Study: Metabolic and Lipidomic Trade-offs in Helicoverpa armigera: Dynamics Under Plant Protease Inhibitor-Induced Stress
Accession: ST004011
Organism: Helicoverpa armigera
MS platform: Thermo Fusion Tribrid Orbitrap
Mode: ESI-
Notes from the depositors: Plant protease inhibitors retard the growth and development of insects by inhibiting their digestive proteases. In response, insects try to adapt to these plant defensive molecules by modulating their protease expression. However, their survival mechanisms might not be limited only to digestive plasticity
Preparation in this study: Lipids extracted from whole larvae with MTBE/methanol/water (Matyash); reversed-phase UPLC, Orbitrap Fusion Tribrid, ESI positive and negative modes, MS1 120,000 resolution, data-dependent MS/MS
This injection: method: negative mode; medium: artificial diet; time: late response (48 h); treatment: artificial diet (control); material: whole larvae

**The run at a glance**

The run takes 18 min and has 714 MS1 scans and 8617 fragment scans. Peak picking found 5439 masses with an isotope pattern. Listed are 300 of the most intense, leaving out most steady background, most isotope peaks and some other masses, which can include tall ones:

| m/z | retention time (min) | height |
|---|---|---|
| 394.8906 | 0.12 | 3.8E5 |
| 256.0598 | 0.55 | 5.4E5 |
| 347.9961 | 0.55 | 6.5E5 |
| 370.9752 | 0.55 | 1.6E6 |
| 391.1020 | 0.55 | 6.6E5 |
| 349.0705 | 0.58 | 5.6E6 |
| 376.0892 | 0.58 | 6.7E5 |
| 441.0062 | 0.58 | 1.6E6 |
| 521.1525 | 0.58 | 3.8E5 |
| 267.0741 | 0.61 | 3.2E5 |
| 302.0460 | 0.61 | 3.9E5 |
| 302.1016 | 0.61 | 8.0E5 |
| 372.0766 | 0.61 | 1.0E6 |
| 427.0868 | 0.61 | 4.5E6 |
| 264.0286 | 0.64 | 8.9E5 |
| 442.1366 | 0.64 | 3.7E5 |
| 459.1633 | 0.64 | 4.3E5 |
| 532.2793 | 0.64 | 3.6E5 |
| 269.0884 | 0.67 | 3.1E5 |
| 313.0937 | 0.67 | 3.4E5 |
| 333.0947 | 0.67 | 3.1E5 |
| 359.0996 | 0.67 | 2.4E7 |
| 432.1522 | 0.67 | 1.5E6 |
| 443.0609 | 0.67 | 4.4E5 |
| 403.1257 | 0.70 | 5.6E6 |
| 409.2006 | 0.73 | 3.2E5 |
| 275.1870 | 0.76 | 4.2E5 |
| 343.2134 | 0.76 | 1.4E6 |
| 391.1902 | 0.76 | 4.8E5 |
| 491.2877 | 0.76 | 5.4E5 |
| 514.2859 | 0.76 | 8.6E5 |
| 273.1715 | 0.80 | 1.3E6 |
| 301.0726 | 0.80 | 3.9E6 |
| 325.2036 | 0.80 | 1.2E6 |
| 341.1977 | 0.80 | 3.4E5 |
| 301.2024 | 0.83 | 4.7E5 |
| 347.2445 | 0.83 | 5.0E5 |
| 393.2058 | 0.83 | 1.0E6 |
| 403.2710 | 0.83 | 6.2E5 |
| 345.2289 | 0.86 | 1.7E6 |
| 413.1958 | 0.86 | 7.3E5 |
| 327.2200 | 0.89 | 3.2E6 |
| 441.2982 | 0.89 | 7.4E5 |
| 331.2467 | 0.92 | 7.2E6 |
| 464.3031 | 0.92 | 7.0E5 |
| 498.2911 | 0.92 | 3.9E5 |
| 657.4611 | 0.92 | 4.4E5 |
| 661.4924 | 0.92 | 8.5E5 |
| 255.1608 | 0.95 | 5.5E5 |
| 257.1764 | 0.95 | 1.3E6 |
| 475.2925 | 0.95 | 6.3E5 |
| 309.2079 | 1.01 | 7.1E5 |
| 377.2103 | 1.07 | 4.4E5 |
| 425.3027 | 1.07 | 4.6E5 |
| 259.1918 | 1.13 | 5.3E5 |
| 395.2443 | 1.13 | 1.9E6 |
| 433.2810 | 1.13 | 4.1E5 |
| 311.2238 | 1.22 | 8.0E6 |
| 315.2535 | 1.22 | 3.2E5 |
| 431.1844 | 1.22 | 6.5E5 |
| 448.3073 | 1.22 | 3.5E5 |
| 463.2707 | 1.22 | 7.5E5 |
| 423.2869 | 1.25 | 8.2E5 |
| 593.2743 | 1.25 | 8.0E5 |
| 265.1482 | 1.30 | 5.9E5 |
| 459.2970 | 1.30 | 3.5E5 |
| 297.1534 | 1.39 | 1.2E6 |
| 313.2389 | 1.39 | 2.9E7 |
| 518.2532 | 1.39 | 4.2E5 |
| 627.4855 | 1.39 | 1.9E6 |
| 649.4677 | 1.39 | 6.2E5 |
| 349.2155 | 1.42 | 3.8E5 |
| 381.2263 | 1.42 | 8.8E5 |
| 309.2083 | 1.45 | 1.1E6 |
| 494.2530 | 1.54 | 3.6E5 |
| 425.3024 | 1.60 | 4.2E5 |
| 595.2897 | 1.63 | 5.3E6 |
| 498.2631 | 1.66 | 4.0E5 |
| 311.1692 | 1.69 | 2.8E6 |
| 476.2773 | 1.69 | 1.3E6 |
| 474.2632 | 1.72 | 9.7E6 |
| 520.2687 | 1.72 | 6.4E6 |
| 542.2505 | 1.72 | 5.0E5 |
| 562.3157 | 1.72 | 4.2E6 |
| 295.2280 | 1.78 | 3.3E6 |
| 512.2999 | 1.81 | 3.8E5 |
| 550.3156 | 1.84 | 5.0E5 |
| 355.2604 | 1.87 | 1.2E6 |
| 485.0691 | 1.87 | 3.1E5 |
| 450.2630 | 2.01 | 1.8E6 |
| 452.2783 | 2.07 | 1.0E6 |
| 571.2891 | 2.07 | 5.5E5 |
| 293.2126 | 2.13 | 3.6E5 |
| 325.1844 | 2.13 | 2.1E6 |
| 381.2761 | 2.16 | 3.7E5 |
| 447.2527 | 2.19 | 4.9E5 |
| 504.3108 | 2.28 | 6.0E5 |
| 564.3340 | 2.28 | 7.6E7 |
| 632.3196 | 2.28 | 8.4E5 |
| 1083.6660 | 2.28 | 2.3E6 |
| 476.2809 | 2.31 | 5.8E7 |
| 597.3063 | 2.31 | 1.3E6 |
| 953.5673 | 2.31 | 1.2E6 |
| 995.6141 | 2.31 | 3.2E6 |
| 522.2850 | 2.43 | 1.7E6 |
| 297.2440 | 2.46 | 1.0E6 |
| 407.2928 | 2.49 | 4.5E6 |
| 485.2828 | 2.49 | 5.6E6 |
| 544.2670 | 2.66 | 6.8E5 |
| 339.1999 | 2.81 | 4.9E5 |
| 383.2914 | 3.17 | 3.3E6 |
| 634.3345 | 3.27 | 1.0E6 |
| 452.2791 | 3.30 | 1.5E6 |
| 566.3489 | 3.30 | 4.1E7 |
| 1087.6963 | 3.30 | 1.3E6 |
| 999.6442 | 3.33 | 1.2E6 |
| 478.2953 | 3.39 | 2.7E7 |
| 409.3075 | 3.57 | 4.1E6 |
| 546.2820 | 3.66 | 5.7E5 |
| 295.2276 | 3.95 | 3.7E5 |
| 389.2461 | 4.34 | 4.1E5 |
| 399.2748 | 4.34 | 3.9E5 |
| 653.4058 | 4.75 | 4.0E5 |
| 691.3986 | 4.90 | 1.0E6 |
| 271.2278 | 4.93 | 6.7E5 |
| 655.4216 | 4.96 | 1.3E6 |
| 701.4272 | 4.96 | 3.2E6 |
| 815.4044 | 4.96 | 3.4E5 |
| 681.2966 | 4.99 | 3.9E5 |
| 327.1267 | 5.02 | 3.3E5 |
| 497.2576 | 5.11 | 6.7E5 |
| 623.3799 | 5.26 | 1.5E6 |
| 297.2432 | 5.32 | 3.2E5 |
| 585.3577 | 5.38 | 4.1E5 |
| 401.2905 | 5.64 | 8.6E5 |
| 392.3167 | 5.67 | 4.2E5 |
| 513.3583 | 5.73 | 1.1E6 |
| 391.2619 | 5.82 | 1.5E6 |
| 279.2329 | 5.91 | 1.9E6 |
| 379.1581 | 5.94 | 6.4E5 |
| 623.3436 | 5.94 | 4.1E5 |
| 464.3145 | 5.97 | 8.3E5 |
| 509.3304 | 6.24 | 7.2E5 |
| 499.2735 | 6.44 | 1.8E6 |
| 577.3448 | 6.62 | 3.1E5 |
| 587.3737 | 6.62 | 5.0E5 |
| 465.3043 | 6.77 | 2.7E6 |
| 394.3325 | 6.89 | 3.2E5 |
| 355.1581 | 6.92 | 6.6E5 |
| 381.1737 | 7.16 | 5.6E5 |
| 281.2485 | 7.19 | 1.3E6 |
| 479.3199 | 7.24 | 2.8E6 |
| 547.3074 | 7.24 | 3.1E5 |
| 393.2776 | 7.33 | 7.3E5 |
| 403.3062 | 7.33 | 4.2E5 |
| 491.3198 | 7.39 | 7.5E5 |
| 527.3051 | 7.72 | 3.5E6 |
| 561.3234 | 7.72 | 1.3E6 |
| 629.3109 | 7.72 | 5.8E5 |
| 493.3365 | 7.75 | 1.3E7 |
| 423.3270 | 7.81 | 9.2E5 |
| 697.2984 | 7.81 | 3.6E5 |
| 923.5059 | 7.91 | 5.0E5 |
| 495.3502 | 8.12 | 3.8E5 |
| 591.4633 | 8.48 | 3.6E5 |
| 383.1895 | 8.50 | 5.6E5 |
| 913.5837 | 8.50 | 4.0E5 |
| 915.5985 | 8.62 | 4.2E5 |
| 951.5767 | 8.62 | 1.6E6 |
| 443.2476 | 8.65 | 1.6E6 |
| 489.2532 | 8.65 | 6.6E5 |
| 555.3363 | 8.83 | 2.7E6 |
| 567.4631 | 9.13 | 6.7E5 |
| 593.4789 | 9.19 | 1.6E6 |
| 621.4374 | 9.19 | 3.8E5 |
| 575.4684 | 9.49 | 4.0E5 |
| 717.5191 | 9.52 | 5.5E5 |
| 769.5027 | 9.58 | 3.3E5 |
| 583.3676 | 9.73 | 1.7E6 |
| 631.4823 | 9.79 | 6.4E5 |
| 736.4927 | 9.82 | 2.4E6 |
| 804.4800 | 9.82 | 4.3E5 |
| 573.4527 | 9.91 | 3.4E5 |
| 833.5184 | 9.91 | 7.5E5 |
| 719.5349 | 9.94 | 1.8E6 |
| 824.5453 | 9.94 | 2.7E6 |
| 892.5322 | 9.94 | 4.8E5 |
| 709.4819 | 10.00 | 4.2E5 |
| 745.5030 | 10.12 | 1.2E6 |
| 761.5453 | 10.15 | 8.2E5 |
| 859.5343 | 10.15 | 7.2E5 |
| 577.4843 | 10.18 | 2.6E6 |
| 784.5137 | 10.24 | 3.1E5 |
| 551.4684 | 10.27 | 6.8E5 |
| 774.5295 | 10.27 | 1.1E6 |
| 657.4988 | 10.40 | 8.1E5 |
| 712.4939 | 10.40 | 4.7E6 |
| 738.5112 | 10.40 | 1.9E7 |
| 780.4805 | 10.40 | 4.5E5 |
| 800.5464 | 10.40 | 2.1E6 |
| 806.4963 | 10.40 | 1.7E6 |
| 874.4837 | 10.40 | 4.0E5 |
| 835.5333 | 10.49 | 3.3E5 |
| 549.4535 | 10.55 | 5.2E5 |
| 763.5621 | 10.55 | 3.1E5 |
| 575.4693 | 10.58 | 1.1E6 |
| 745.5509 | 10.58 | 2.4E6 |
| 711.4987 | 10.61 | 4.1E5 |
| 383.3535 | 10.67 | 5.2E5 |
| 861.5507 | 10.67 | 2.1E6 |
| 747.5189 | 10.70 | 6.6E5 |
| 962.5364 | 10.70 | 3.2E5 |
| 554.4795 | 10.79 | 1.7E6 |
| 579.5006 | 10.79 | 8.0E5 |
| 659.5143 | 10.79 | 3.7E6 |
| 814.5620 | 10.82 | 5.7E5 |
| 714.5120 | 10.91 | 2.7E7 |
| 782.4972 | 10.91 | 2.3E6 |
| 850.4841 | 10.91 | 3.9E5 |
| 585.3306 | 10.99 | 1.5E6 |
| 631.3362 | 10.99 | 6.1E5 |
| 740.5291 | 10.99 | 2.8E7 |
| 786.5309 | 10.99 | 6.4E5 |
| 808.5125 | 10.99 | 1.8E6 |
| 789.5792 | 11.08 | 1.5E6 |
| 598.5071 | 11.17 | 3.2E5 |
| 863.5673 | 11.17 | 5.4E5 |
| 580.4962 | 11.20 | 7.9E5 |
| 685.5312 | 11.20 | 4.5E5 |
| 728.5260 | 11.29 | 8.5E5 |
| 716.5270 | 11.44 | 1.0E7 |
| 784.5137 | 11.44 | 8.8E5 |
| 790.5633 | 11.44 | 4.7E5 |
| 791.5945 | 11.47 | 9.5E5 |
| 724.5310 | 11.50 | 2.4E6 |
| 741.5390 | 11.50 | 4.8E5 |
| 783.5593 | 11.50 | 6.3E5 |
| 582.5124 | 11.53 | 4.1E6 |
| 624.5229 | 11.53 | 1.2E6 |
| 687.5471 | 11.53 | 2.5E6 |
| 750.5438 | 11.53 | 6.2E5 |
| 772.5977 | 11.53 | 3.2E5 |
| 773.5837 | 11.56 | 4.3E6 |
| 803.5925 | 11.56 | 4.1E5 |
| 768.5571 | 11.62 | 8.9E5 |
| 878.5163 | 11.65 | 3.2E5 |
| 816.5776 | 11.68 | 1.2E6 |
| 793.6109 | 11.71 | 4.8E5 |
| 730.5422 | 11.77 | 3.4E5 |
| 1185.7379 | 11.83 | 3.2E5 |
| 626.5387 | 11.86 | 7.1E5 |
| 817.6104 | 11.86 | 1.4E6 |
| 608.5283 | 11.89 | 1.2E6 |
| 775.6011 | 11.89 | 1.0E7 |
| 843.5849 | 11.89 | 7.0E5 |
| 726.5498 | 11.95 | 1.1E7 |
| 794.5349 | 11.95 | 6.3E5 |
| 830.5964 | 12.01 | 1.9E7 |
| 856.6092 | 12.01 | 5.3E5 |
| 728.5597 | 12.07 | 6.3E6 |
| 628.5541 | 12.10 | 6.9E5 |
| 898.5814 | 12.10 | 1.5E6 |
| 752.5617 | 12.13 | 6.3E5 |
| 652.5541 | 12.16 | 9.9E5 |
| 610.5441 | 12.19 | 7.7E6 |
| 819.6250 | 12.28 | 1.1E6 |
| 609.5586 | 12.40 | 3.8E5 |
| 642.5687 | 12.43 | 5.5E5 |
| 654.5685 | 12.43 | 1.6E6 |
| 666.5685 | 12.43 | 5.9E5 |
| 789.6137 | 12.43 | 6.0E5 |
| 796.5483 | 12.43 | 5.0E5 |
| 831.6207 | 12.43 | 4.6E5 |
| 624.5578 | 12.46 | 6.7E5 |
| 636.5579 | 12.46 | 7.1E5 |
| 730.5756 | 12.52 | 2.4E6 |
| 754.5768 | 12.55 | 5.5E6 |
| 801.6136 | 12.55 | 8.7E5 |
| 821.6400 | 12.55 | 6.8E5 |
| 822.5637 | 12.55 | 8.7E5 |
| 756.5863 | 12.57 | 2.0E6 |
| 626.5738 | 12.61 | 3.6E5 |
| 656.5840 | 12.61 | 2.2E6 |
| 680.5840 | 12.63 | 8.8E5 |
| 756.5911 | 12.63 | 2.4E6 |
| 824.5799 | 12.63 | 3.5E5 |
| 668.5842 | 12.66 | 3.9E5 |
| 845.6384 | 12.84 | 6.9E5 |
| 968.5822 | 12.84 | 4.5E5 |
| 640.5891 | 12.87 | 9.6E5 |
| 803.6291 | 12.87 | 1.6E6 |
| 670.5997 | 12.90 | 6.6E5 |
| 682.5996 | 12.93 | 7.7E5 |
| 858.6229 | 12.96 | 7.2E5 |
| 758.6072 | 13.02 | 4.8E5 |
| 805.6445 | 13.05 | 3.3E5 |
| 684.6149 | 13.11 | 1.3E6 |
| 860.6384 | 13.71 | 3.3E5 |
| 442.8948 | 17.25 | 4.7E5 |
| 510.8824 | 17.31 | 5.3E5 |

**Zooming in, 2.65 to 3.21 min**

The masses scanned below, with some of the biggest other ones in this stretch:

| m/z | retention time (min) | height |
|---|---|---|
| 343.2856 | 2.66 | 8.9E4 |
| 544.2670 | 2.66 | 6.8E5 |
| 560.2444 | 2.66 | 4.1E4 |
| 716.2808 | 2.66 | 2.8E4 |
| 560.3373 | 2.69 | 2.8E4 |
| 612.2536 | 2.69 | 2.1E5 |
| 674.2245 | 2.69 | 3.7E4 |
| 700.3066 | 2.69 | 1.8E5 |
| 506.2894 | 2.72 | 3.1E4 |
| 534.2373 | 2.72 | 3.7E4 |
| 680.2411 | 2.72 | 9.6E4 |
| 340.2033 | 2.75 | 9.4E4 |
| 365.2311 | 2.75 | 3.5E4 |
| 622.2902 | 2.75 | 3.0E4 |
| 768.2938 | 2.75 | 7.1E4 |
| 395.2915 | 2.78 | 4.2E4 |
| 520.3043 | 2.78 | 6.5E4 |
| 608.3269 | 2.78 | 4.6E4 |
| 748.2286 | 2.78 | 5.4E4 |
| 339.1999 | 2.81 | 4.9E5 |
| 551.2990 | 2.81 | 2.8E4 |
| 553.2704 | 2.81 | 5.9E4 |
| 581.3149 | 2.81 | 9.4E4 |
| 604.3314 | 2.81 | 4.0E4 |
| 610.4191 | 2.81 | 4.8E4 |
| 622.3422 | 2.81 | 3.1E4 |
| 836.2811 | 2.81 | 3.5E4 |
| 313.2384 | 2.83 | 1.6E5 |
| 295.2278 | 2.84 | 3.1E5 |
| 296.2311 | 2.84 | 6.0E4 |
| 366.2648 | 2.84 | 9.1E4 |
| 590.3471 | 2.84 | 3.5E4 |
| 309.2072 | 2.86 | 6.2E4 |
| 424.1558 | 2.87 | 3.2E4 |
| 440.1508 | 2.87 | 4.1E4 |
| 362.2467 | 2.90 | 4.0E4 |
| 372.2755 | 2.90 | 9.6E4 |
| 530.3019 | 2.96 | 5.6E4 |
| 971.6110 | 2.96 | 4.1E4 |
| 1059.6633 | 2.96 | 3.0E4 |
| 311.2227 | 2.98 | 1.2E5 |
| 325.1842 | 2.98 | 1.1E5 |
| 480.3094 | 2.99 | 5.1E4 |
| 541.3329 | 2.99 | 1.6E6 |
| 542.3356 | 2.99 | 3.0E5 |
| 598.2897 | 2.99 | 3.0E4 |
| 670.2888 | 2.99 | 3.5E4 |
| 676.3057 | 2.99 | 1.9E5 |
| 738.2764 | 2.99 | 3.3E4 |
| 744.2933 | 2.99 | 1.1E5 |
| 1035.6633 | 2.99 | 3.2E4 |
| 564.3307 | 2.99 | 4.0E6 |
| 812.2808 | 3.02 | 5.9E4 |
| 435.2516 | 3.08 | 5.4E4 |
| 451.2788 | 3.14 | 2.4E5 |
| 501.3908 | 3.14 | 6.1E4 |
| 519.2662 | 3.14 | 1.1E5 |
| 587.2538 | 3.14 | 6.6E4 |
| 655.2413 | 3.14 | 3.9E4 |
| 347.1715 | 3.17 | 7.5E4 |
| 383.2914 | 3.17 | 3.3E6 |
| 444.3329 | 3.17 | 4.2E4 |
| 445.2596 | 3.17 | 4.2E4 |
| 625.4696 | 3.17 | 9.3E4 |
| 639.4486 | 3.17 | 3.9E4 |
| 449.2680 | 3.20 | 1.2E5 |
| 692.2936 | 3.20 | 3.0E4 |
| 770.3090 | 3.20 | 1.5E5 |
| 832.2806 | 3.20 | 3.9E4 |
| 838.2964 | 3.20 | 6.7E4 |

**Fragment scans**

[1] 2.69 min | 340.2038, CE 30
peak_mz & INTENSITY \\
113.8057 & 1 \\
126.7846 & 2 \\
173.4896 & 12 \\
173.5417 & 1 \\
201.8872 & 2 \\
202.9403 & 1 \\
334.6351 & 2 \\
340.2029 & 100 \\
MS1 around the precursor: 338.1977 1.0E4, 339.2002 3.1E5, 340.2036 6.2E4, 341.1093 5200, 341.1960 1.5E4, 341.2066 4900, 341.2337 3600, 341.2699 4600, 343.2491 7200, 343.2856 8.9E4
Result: Ion formula probably C19H31O3S-. What was isolated is the M+1 isotope of that ion.

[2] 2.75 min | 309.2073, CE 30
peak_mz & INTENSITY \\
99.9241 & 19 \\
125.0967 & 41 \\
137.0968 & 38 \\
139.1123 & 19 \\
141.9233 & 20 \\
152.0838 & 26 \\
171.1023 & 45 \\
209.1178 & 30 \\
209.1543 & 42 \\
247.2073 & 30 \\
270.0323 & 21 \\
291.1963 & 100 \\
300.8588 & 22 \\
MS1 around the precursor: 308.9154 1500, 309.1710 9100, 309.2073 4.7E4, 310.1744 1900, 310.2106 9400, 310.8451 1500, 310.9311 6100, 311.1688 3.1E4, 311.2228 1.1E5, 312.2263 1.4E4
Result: Ion formula C18H29O4-; adduct and structure open. Class: Fatty Acyls.
Annotated peaks: 125.0967 = C8H13O- | 137.0968 = C9H13O- | 139.1123 = C9H15O- | 152.0838 = C9H12O2-• | 171.1023 = C9H15O3- | 209.1178 = C12H17O3- | 209.1543 = C13H21O2- | 247.2073 = C17H27O- | 291.1963 = C18H27O3-

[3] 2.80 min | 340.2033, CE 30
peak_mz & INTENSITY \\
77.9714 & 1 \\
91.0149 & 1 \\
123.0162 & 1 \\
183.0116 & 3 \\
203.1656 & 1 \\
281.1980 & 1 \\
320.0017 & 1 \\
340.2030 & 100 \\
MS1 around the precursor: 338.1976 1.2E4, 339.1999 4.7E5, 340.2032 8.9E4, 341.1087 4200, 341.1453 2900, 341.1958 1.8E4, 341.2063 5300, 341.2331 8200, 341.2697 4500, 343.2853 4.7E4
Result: Ion formula probably C19H31O3S-. What was isolated is the M+1 isotope of that ion.

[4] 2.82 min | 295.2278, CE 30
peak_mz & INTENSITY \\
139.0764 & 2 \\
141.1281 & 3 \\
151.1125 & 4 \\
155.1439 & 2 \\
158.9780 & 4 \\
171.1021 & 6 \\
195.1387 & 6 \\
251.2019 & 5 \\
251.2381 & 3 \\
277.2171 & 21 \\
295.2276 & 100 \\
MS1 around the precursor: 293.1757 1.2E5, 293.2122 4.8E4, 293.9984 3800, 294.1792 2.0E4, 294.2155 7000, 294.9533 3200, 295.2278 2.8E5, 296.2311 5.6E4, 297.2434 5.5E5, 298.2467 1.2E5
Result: Ion formula C18H31O3-; adduct and structure open.
Annotated peaks: 139.0764 = C8H11O2- | 141.1281 = C9H17O- | 151.1125 = C10H15O- | 155.1439 = C10H19O- | 171.1021 = C9H15O3- | 195.1387 = C12H19O2- | 251.2019 = C16H27O2- | 251.2381 = C17H31O- | 277.2171 = C18H29O2- | 295.2276 = C18H31O3- (precursor)

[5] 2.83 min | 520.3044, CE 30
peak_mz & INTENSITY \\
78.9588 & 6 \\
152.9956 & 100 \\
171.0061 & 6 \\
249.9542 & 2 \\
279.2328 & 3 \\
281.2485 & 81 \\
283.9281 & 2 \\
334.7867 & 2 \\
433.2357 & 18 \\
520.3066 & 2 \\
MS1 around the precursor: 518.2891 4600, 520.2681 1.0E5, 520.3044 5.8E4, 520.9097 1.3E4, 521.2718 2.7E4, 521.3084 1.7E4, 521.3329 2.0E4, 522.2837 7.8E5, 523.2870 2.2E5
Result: Ion C25H47NO8P-, likely [M-H]- of C25H48NO8P; structure open. The spectrum may be mixed.
Annotated peaks: 78.9588 = O3P- | 152.9956 = C3H6O5P- | 171.0061 = C3H8O6P- | 281.2485 = C18H33O2- | 433.2357 = C21H38O7P- | 520.3066 = C25H47NO8P- (precursor)

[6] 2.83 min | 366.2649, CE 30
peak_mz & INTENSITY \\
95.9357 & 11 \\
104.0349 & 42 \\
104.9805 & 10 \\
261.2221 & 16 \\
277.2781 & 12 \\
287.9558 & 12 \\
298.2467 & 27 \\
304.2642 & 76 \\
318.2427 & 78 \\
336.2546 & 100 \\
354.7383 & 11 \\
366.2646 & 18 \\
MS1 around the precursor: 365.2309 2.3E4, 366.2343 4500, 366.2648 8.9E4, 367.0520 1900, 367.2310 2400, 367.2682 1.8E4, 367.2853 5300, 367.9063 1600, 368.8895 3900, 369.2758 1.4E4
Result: Tentatively the lipid FA 18:2 amide of serine (C21H37NO4, [M-H]-).
Annotated peaks: 104.0349 = C3H6NO3- | 261.2221 = C18H29O- | 304.2642 = C20H34NO- | 318.2427 = C20H32NO2- | 336.2546 = C20H34NO3- | 366.2646 = C21H36NO4- (precursor)

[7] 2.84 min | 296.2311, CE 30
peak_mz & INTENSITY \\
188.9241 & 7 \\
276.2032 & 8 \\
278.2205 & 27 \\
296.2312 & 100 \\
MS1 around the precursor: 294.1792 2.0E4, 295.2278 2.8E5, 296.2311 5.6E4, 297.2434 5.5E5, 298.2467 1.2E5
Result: Ion formula probably C18H31O3-. What was isolated is the M+1 isotope of that ion.

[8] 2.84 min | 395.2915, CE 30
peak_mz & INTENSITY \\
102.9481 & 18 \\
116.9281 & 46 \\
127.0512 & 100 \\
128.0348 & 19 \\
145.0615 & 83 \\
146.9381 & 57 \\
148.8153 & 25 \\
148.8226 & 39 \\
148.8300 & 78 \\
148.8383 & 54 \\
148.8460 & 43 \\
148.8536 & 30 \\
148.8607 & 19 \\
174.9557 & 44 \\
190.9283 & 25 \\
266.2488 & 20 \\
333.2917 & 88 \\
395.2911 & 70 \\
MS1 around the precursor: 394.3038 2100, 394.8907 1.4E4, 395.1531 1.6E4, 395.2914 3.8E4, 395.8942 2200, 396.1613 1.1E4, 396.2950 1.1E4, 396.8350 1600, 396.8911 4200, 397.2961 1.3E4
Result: Losses from the precursor: C5H7NO3 to 266.2488.

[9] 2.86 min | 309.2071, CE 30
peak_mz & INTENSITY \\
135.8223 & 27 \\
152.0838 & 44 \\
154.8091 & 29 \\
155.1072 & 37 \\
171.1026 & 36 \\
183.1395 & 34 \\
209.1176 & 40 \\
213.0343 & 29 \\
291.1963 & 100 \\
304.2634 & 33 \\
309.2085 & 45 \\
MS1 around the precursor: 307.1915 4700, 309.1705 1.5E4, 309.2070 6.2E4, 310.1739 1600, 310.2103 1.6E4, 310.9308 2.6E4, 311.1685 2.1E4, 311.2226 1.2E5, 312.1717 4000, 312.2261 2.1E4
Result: Ion formula C18H29O4-; adduct and structure open.
Annotated peaks: 152.0838 = C9H12O2-• | 155.1072 = C9H15O2- | 171.1026 = C9H15O3- | 183.1395 = C11H19O2- | 209.1176 = C12H17O3- | 291.1963 = C18H27O3- | 309.2085 = C18H29O4- (precursor)

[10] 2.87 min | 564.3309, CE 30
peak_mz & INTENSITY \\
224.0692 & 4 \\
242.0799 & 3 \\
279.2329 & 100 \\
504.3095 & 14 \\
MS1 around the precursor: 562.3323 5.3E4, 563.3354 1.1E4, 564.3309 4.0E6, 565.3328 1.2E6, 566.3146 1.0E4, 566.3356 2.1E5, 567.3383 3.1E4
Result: Ion C27H51NO9P-, likely [M+HCOO]- of C26H50NO7P; structure open.
Annotated peaks: 279.2329 = C18H31O2- | 504.3095 = C25H47NO7P-

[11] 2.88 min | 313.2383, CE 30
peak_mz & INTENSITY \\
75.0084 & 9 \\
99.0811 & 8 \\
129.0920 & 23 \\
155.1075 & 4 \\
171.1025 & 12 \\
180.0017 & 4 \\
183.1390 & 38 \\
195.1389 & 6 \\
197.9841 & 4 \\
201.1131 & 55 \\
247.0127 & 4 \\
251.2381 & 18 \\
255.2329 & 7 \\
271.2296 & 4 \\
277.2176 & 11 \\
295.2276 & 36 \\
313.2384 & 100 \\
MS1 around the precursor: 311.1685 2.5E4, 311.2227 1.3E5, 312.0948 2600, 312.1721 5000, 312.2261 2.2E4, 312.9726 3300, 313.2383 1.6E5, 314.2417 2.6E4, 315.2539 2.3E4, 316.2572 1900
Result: Ion formula C18H33O4-; adduct and structure open.
Annotated peaks: 75.0084 = C2H3O3- | 99.0811 = C6H11O- | 129.0920 = C7H13O2- | 155.1075 = C9H15O2- | 171.1025 = C9H15O3- | 183.1390 = C11H19O2- | 195.1389 = C12H19O2- | 201.1131 = C10H17O4- | 251.2381 = C17H31O- | 255.2329 = C16H31O2- | 271.2296 = C16H31O3- | 277.2176 = C18H29O2- | 295.2276 = C18H31O3- | 313.2384 = C18H33O4- (precursor)

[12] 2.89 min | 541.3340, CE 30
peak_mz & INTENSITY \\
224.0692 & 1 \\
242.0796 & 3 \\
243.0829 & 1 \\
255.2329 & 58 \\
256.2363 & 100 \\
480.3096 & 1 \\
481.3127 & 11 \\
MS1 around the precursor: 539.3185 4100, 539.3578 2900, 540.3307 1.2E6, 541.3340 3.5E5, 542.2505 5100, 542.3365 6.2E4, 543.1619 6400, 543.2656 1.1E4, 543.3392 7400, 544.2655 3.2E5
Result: Ion formula C25H51NO9P-; adduct and structure open. What was isolated is the M+1 isotope of that ion.

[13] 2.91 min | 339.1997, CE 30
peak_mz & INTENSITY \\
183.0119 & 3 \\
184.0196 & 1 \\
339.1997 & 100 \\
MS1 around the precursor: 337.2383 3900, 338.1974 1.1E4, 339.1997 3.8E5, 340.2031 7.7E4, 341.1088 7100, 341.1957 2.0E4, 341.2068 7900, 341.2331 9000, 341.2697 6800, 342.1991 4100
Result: Ion C19H31O3S-, likely [M-H]- of C19H32O3S; structure open.
Annotated peaks: 183.0119 = C8H7O3S- | 184.0196 = C8H8O3S-• | 339.1997 = C19H31O3S- (precursor)

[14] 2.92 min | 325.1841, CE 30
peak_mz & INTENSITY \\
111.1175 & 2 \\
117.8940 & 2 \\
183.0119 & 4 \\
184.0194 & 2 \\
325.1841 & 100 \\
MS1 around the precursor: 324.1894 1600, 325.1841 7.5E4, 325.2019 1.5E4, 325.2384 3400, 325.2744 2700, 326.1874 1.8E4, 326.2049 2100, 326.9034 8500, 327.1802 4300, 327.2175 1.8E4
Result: Ion C18H29O3S-, likely [M-H]- of C18H30O3S; structure open.
Possible structures for C18H30O3S [M-H]- (probability): Dodecylbenzenesulfonic acid, CCCCCCCCCCCCc1ccc(S(=O)(=O)O)cc1: 48% | 4-dodecan-3-ylbenzenesulfonic acid, CCCCCCCCCC(CC)c1ccc(S(=O)(=O)O)cc1: 11% | 4-dodecan-2-ylbenzenesulfonic acid, CCCCCCCCCCC(C)c1ccc(S(=O)(=O)O)cc1: 4% | other: 37%
Annotated peaks: 111.1175 = C8H15- | 183.0119 = C8H7O3S- | 184.0194 = C8H8O3S-• | 325.1841 = C18H29O3S- (precursor)

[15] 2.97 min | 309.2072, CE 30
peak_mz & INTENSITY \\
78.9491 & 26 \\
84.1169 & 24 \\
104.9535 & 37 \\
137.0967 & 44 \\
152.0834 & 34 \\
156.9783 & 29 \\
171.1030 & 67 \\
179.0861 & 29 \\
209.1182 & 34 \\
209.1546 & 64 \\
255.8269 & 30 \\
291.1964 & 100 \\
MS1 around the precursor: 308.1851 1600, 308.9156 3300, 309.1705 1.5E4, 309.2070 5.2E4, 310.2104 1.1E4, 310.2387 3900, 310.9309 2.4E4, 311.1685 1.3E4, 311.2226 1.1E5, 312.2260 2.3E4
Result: Ion formula C18H29O4-; adduct and structure open.
Annotated peaks: 137.0967 = C9H13O- | 152.0834 = C9H12O2-• | 171.1030 = C9H15O3- | 209.1182 = C12H17O3- | 209.1546 = C13H21O2- | 291.1964 = C18H27O3-

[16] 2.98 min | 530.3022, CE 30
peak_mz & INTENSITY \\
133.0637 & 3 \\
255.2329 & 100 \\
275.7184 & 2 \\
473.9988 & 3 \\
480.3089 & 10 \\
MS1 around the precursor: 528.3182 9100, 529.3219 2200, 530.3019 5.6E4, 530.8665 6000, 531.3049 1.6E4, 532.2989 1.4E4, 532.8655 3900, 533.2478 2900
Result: Probably LPC 16:0, C24H50NO7P, as [M+Cl]-. This scan alone may not settle the call.
Annotated peaks: 255.2329 = C16H31O2-

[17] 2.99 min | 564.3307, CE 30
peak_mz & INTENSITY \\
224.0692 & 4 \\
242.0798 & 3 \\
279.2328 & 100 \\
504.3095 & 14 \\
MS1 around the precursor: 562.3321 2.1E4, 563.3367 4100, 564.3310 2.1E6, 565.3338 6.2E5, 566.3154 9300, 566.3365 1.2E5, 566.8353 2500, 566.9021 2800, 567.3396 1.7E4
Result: Ion C27H51NO9P-, likely [M+HCOO]- of C26H50NO7P; structure open.
Annotated peaks: 279.2328 = C18H31O2- | 504.3095 = C25H47NO7P-

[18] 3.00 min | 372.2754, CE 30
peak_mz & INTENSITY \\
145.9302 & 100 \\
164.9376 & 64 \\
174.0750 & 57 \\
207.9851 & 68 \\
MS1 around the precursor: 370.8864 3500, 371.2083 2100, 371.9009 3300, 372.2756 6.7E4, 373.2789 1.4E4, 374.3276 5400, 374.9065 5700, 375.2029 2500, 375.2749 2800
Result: Ion formula probably C20H38NO5-. Some main peaks are unassigned, so the spectrum may be mixed.

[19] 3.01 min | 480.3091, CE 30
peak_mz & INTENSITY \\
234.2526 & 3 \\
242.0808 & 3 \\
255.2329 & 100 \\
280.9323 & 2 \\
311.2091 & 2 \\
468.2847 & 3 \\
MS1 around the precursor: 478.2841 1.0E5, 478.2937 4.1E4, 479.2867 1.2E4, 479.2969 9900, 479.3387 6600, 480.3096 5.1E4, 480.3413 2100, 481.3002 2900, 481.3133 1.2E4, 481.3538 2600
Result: Ion C25H42N3O6-, likely [M-H]- of C25H43N3O6; structure open.
Possible structures for C25H43N3O6 [M-H]- (probability): P-Ara-C, CCCCCCCCCCCCCCCC(=O)OCC1OC(n2ccc(N)nc2=O)C(O)C1O: 42% | CCCCCCCCCCCCCCCC(=O)OC1C(O)C(CO)OC1n1ccc(N)nc1=O: 3% | other: 55%
Annotated peaks: 255.2329 = C16H31O2-

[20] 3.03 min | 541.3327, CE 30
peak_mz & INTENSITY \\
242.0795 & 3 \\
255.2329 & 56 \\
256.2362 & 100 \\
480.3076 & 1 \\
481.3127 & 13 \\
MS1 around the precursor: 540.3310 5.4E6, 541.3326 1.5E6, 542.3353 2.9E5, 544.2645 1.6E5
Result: Ion formula C25H51NO9P-; adduct and structure open. What was isolated is the M+1 isotope of that ion.

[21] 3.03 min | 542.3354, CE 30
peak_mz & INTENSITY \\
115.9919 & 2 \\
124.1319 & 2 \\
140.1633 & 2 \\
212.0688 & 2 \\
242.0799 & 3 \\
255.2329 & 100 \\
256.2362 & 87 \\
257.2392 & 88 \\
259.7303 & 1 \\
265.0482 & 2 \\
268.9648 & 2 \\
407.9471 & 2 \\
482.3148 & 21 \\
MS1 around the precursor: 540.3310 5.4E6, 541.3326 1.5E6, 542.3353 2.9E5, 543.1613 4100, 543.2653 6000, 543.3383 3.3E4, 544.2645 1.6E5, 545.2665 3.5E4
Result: Tentatively the lipid LPC 16:0 (C24H50NO7P, [M+HCOO]-). What was isolated is the M+2 isotope of that ion.

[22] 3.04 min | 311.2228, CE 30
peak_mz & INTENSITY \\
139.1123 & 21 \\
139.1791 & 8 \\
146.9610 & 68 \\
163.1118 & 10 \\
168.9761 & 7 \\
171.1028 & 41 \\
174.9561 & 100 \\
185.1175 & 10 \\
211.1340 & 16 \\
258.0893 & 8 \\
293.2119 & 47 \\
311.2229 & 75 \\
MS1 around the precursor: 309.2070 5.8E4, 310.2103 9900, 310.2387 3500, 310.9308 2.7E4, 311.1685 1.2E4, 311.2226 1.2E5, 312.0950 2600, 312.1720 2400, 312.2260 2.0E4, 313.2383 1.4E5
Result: Ion formula probably C18H31O4-.

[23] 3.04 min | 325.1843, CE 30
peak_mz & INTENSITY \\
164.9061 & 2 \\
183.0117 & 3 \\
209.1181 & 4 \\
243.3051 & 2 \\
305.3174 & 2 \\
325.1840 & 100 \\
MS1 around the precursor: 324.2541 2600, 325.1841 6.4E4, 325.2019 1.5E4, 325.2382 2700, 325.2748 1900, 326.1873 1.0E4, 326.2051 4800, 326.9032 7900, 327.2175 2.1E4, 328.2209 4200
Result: Ion C18H29O3S-, likely [M-H]- of C18H30O3S; structure open. This scan alone may not settle the call.
Possible structures for C18H30O3S [M-H]- (probability): Dodecylbenzenesulfonic acid, CCCCCCCCCCCCc1ccc(S(=O)(=O)O)cc1: 39% | 4-dodecan-3-ylbenzenesulfonic acid, CCCCCCCCCC(CC)c1ccc(S(=O)(=O)O)cc1: 9% | 4-dodecan-2-ylbenzenesulfonic acid, CCCCCCCCCCC(C)c1ccc(S(=O)(=O)O)cc1: 3% | other: 49%
Annotated peaks: 183.0117 = C8H7O3S- | 209.1181 = C12H17O3- | 325.1840 = C18H29O3S- (precursor)

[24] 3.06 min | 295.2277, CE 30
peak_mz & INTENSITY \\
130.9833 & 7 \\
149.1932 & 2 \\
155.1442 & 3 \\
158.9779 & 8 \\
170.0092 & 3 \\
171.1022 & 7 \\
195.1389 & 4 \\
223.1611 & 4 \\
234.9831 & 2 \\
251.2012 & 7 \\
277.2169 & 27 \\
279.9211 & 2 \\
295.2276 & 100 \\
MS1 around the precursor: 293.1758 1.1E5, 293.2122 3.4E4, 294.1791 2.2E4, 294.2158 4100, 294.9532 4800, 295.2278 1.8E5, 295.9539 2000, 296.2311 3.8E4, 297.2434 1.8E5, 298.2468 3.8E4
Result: Ion formula C18H31O3-; adduct and structure open. Class: Fatty Acyls.
Annotated peaks: 155.1442 = C10H19O- | 171.1022 = C9H15O3- | 195.1389 = C12H19O2- | 251.2012 = C16H27O2- | 277.2169 = C18H29O2- | 295.2276 = C18H31O3- (precursor)

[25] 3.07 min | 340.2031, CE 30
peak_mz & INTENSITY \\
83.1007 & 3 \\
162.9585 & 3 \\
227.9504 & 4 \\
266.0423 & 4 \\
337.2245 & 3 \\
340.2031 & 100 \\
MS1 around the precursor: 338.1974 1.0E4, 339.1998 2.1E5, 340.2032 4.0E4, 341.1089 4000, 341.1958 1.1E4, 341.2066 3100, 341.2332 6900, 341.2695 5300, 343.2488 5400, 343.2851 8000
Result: Ion formula probably C19H31O3S-. What was isolated is the M+1 isotope of that ion.

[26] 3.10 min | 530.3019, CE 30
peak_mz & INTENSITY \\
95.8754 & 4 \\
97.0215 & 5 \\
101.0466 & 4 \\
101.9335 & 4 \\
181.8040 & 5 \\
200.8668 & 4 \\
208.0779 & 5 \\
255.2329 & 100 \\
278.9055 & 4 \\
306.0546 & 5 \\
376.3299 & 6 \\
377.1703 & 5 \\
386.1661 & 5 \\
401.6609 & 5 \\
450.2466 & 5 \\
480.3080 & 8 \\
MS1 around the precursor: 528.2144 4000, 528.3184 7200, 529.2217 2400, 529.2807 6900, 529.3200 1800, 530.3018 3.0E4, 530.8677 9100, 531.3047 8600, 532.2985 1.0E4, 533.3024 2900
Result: Probably LPC 16:0, C24H50NO7P, as [M+Cl]-. This scan alone may not settle the call.
Annotated peaks: 255.2329 = C16H31O2-

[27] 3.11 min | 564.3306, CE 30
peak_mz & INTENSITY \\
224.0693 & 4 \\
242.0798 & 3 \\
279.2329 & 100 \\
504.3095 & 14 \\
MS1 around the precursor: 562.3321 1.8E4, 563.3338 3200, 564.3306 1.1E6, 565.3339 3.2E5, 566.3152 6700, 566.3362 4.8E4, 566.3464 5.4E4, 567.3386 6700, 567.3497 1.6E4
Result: Ion C27H51NO9P-, likely [M+HCOO]- of C26H50NO7P; structure open.
Annotated peaks: 224.0693 = C7H15NO5P- | 279.2329 = C18H31O2- | 504.3095 = C25H47NO7P-

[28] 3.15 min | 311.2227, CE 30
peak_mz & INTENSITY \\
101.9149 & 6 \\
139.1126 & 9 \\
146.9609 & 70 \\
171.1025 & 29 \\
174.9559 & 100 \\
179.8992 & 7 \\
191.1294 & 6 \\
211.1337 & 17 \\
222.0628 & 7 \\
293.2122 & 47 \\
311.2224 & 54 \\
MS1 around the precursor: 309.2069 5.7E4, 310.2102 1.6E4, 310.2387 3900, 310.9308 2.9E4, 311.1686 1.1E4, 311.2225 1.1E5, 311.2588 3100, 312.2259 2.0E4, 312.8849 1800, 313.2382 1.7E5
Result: Ion formula probably C18H31O4-.

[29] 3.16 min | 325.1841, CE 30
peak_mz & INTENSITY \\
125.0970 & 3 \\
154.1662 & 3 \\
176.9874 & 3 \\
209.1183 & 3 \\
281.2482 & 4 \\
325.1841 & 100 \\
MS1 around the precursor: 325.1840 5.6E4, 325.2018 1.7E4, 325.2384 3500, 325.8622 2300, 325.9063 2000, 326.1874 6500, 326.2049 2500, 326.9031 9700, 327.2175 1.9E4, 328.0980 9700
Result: Ion formula probably C18H29O3S-.

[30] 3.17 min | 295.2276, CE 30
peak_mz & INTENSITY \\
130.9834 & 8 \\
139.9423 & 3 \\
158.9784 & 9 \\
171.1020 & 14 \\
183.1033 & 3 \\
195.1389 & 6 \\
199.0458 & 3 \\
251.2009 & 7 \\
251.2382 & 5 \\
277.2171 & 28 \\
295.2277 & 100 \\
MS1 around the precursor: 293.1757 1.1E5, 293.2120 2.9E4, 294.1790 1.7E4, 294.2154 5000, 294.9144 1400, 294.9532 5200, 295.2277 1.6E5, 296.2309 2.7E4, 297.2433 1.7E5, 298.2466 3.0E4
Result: Ion formula C18H31O3-; adduct and structure open.
Annotated peaks: 171.1020 = C9H15O3- | 183.1033 = C10H15O3- | 195.1389 = C12H19O2- | 251.2009 = C16H27O2- | 251.2382 = C17H31O- | 277.2171 = C18H29O2- | 295.2277 = C18H31O3- (precursor)

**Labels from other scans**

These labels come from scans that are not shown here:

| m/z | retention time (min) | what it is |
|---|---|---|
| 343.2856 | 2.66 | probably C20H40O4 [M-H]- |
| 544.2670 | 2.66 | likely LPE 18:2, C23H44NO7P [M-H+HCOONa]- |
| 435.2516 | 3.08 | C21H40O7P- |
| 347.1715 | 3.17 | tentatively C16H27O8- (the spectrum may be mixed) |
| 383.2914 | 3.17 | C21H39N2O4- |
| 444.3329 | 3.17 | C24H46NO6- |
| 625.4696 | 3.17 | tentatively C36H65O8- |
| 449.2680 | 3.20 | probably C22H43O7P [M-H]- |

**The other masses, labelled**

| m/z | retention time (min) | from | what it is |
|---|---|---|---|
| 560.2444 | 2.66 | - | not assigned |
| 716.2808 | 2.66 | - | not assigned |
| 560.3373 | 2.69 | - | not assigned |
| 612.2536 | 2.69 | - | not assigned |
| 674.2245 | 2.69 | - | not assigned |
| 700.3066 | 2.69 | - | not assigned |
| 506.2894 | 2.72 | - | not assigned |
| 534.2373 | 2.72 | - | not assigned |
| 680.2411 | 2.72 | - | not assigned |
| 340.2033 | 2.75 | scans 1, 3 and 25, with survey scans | probably an isotope peak of 339.1999 |
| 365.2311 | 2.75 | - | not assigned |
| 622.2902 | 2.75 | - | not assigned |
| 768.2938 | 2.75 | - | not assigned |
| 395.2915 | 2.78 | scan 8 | not assigned |
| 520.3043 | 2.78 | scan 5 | probably C25H48NO8P [M-H]- (the spectrum may be mixed) |
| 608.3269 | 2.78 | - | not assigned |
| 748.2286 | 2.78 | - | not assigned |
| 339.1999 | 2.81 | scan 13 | probably C19H32O3S [M-H]- |
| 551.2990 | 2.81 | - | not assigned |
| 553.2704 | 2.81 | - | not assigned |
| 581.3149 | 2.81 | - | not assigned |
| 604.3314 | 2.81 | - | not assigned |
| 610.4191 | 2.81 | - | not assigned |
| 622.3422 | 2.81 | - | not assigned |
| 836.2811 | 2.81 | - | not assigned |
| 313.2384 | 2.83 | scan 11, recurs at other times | C18H33O4- (perhaps background, or a peak's tail) |
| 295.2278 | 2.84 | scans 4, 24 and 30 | C18H31O3- |
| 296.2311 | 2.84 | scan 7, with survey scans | probably an isotope peak of 295.2278 |
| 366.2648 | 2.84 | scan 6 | tentatively FA 18:2 amide of serine, C21H37NO4 [M-H]- |
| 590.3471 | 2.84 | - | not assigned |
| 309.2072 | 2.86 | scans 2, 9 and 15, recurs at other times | C18H29O4- (perhaps background, or a peak's tail) |
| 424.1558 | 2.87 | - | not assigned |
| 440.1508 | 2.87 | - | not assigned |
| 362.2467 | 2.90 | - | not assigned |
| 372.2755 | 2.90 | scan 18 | tentatively C20H38NO5- (the spectrum may be mixed) |
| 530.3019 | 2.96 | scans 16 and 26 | likely LPC 16:0, C24H50NO7P [M+Cl]- |
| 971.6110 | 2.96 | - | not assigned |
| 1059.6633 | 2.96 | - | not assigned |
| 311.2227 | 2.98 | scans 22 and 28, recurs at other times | tentatively C18H31O4- (perhaps background, or a peak's tail) |
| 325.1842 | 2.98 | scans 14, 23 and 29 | probably C18H30O3S [M-H]- |
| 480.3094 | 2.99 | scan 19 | probably C25H43N3O6 [M-H]- |
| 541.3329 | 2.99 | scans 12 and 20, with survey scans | probably an isotope peak of 540.3311 |
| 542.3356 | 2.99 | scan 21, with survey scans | probably an isotope peak of 540.3311 |
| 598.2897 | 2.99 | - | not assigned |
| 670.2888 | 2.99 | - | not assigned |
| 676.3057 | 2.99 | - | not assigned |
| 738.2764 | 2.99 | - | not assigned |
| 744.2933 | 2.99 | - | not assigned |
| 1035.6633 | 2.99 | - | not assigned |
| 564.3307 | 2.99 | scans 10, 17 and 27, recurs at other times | probably C26H50NO7P [M+HCOO]- (perhaps background, or a peak's tail) |
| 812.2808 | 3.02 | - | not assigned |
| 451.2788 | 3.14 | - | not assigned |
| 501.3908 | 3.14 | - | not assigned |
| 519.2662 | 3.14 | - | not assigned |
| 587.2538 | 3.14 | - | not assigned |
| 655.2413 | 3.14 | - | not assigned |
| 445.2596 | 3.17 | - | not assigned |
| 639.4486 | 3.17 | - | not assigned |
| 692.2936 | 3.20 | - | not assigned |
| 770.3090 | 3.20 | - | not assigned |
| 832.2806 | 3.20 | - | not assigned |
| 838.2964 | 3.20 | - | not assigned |